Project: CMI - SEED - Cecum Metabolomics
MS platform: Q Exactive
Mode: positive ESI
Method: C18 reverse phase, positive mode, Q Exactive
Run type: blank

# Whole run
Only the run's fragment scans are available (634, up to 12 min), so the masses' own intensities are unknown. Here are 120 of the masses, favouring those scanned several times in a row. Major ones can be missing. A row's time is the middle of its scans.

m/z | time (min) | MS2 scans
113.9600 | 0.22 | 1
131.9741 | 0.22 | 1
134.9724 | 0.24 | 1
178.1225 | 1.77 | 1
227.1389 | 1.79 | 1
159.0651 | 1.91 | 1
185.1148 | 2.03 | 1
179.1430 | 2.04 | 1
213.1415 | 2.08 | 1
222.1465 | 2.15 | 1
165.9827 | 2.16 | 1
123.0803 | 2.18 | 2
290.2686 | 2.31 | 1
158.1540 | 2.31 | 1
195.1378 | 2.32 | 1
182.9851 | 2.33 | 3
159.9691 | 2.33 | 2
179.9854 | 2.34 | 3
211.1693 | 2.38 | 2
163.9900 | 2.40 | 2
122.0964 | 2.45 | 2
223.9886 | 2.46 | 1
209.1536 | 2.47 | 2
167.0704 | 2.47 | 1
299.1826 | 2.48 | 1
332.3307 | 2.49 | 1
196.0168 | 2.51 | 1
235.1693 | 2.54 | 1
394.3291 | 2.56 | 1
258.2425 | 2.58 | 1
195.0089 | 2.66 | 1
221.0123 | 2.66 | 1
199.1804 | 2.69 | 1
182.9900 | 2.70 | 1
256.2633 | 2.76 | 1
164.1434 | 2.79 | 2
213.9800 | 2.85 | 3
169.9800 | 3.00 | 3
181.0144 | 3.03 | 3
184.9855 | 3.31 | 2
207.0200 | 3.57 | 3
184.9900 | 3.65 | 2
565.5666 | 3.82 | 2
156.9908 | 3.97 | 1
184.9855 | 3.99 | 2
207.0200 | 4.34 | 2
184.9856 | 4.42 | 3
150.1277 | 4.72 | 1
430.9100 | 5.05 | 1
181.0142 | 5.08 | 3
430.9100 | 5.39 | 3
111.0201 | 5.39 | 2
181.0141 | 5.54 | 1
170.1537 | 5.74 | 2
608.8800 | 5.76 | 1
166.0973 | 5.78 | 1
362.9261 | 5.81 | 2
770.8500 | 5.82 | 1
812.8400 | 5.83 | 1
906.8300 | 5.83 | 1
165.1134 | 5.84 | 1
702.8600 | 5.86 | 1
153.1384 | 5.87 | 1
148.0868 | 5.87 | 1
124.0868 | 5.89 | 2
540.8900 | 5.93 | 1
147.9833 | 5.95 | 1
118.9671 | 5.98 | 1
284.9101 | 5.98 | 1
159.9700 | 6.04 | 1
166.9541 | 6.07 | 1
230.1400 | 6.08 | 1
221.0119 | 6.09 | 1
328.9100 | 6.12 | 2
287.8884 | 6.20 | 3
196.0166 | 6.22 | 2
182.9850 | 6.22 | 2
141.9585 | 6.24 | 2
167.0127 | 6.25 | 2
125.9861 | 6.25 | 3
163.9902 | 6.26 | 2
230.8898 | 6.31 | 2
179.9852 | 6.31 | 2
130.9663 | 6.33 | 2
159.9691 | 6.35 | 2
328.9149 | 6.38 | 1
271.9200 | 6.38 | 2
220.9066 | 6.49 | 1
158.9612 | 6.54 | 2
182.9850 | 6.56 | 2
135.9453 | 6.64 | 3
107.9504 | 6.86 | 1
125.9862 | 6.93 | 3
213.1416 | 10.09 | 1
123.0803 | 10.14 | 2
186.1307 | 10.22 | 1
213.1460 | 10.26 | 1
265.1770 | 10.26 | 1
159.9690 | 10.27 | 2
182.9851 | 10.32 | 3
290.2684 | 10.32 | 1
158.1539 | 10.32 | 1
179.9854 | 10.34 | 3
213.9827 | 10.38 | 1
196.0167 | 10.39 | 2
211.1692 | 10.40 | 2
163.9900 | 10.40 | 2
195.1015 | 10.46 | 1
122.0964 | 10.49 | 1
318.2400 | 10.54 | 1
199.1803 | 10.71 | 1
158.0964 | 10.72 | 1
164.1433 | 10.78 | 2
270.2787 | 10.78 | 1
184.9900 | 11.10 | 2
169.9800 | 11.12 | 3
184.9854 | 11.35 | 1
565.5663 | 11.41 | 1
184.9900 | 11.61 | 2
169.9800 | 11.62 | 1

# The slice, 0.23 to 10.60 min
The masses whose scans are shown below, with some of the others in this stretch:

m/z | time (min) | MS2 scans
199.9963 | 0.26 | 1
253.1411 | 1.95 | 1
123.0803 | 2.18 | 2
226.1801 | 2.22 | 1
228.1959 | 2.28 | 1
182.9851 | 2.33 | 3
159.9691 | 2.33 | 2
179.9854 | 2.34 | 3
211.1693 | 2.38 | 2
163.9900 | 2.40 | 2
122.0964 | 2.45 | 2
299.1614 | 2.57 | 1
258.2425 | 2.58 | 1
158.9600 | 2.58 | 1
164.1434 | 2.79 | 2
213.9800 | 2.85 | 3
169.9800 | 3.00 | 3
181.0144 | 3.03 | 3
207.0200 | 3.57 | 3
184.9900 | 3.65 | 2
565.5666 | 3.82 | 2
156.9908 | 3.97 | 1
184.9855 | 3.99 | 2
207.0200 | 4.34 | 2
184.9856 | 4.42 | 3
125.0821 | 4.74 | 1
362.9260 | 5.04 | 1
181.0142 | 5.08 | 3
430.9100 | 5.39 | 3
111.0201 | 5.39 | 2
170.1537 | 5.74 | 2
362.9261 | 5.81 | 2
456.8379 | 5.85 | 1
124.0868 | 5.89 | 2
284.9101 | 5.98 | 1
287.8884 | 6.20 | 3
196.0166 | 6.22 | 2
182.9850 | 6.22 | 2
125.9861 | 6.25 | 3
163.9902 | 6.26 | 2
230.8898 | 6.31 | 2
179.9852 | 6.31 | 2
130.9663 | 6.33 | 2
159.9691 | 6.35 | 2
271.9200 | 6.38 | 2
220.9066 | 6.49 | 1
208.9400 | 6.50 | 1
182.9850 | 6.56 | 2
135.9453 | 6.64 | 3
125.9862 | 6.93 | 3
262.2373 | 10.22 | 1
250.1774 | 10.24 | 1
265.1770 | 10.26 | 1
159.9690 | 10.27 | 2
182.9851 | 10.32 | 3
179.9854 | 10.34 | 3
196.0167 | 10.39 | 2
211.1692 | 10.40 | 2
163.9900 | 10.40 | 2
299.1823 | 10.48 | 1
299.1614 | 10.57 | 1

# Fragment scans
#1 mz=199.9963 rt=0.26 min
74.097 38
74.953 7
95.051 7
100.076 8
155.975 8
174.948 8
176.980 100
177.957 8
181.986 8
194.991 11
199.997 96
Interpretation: No confident match or formula.

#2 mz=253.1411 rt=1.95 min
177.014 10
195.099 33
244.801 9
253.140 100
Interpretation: Composition C12H22NaO4+; not identified further. Confidence 0.92.
Fragment ions: 195.099: C9H16NaO3+; 253.140: C12H22NaO4+ precursor

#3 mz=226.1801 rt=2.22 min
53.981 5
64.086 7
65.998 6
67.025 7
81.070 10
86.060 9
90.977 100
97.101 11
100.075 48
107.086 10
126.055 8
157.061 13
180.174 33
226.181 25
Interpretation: Composition C13H24NO2+; not identified further. This scan alone may not settle the call.

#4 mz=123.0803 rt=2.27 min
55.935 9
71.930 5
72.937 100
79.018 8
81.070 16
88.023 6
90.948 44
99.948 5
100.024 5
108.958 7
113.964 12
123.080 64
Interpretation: C8H11O+; most likely C8H10O as [M+H]+. No structure assigned. Some main peaks are unassigned, so the spectrum may be mixed.

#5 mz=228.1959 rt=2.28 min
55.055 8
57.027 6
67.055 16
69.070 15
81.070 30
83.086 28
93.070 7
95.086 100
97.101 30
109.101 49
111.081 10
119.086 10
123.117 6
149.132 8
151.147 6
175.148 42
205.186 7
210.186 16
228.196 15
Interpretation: Composition C13H26NO2+; not identified further. Confidence 1.00.
Fragment ions: 55.055: C4H7+; 67.055: C5H7+; 69.070: C5H9+; 81.070: C6H9+; 83.086: C6H11+; 93.070: C7H9+; 95.086: C7H11+; 97.101: C7H13+; 109.101: C8H13+; 111.081: C7H11O+; 119.086: C9H11+; 123.117: C9H15+; 149.132: C11H17+; 151.147: C11H19+; 175.148: C13H19+; 210.186: C13H24NO+; 228.196: C13H26NO2+ precursor

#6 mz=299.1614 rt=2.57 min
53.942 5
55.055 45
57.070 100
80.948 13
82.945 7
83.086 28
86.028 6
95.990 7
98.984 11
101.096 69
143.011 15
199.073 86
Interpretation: [M+H]+ of Bis(2-butoxyethyl) hydrogen phosphate (C12H27O6P); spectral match. C(CC)COCCOP(=O)(O)OCCOCCCC.
Fragment ions: 55.055: C4H7+; 57.070: C4H9+; 83.086: C6H11+; 98.984: H4O4P+; 101.096: C6H13O+; 143.011: C2H8O5P+; 199.073: C6H16O5P+

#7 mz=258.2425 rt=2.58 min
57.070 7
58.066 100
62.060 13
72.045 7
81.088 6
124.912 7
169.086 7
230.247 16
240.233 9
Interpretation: Best ion formula, uncertain: C15H32NO2+. This ion alone may not settle the call. Confidence 0.59.
Fragment ions: 57.070: C4H9+; 230.247: C14H32NO+; 240.233: C15H30NO+

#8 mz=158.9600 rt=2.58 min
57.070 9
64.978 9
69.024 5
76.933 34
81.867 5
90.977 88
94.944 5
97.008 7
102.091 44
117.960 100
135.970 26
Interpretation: Reads as inorganic or metal-containing ion. Confidence 0.80.

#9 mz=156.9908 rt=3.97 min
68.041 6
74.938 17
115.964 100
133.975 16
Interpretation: Reads as nickel adduct ion (NiC4H7N2O+). Confidence 0.84.

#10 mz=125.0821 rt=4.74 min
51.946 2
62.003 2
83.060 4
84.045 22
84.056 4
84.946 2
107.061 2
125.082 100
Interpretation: C5H9N4+; most likely C5H8N4 as [M+H]+. No structure assigned.

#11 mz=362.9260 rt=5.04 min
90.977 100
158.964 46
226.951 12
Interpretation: Reads as salt cluster ion. Confidence 0.94.

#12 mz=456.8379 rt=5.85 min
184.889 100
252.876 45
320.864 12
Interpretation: Reads as inorganic or metal-containing ion. Confidence 0.80.

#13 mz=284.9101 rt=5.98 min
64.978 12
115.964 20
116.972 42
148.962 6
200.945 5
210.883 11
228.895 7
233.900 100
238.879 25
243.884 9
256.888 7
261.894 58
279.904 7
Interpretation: Reads as inorganic or metal-containing ion. Confidence 0.80.

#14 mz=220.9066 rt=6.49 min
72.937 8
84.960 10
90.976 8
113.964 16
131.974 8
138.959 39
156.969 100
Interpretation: Reads as inorganic or metal-containing ion. Confidence 0.80.

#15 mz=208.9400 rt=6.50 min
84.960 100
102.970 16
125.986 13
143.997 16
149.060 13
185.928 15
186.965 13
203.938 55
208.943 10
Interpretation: Reads as inorganic or metal-containing ion. Confidence 0.80.

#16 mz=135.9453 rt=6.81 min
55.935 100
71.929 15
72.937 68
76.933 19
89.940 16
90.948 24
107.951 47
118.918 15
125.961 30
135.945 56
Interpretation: Reads as inorganic or metal-containing ion. Confidence 0.80.

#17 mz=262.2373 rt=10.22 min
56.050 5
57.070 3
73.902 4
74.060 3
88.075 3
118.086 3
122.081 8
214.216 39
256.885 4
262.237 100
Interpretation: C14H32NO3+; most likely C14H31NO3 as [M+H]+. No structure assigned. Confidence 0.86.
Structure candidates for C14H31NO3 [M+H]+, most likely first: N,N-bis(2-hydroxyethyl)decan-1-amine oxide, CCCCCCCCCC[N+]([O-])(CCO)CCO, p=0.60; other, p=0.40
Fragment ions: 56.050: C3H6N+; 57.070: C4H9+; 74.060: C3H8NO+; 88.075: C4H10NO+; 118.086: C5H12NO2+; 122.081: C4H12NO3+; 214.216: C13H28NO+; 262.237: C14H32NO3+ precursor

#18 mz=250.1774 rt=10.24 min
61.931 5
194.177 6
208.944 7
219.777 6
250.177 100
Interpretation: Composition C13H25NNaO2+; not identified further. This ion alone may not settle the call.

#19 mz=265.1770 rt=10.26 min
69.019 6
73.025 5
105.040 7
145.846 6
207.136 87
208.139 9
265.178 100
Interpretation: Best ion formula, uncertain: C14H26NaO3+. Confidence 0.65.
Fragment ions: 207.136: C11H20NaO2+; 265.178: C14H26NaO3+ precursor

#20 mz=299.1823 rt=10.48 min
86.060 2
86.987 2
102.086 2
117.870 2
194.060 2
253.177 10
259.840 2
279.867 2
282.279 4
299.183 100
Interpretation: Mass differences fit CH2O2 to 253.177.

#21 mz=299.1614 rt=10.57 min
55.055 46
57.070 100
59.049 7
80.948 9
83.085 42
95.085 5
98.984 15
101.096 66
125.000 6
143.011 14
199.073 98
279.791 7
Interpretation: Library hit: Bis(2-butoxyethyl) hydrogen phosphate; C12H27O6P; [M+H]+; CCCCOCCOP(=O)(O)OCCOCCCC.
Fragment ions: 55.055: C4H7+; 57.070: C4H9+; 59.049: C3H7O+; 83.085: C6H11+; 98.984: H4O4P+; 101.096: C6H13O+; 143.011: C2H8O5P+; 199.073: C6H16O5P+

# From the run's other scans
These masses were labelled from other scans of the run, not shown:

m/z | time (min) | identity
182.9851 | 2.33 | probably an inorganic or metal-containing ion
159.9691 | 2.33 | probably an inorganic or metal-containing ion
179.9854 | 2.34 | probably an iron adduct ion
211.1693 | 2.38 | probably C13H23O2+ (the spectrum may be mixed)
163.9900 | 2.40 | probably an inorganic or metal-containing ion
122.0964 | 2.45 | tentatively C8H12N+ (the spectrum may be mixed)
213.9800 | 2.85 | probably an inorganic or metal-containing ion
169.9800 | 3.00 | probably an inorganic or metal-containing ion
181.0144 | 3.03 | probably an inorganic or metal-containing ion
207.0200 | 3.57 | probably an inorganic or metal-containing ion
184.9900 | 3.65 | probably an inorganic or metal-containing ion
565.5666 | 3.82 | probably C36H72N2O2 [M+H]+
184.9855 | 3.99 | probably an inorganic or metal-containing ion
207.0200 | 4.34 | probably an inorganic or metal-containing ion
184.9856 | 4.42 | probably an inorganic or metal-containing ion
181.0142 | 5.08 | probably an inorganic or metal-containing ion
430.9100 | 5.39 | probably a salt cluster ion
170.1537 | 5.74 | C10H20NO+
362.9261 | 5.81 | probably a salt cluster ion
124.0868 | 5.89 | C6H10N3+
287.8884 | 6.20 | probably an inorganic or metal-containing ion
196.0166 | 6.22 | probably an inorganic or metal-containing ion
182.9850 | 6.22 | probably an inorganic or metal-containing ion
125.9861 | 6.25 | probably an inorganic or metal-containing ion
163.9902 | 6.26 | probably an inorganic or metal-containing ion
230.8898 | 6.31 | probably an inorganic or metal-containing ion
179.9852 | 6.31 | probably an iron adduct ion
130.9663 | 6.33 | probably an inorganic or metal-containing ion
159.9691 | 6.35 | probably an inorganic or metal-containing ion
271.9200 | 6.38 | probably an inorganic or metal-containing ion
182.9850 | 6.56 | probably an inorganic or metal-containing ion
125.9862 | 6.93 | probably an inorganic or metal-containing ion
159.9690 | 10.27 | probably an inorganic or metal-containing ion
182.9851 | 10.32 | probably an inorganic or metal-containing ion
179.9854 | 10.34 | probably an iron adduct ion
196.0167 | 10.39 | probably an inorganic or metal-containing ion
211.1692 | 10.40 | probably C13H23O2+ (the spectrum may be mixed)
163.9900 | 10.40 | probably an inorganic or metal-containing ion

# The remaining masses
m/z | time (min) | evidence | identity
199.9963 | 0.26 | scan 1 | unknown
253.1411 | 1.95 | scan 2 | C12H22NaO4+
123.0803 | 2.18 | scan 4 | probably C8H10O [M+H]+ (the spectrum may be mixed)
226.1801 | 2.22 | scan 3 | probably C13H24NO2+
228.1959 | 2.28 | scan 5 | C13H26NO2+
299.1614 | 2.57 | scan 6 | putatively Bis(2-butoxyethyl) hydrogen phosphate, C12H27O6P [M+H]+, usually a lab contaminant
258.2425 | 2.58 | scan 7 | tentatively C15H32NO2+
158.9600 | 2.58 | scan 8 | probably an inorganic or metal-containing ion
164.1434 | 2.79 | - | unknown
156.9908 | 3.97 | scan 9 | probably a nickel adduct ion
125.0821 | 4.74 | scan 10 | probably C5H8N4 [M+H]+
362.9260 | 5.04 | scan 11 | probably a salt cluster ion
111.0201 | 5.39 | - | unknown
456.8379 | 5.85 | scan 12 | probably an inorganic or metal-containing ion
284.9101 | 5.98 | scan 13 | probably an inorganic or metal-containing ion
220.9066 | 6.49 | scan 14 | probably an inorganic or metal-containing ion
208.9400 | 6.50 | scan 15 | probably an inorganic or metal-containing ion
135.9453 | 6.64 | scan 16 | probably an inorganic or metal-containing ion
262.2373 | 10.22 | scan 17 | probably C14H31NO3 [M+H]+
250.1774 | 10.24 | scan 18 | probably C13H25NNaO2+
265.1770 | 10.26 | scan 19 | tentatively C14H26NaO3+
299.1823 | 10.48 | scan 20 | unknown
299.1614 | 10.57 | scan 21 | putatively Bis(2-butoxyethyl) hydrogen phosphate, C12H27O6P [M+H]+, usually a lab contaminant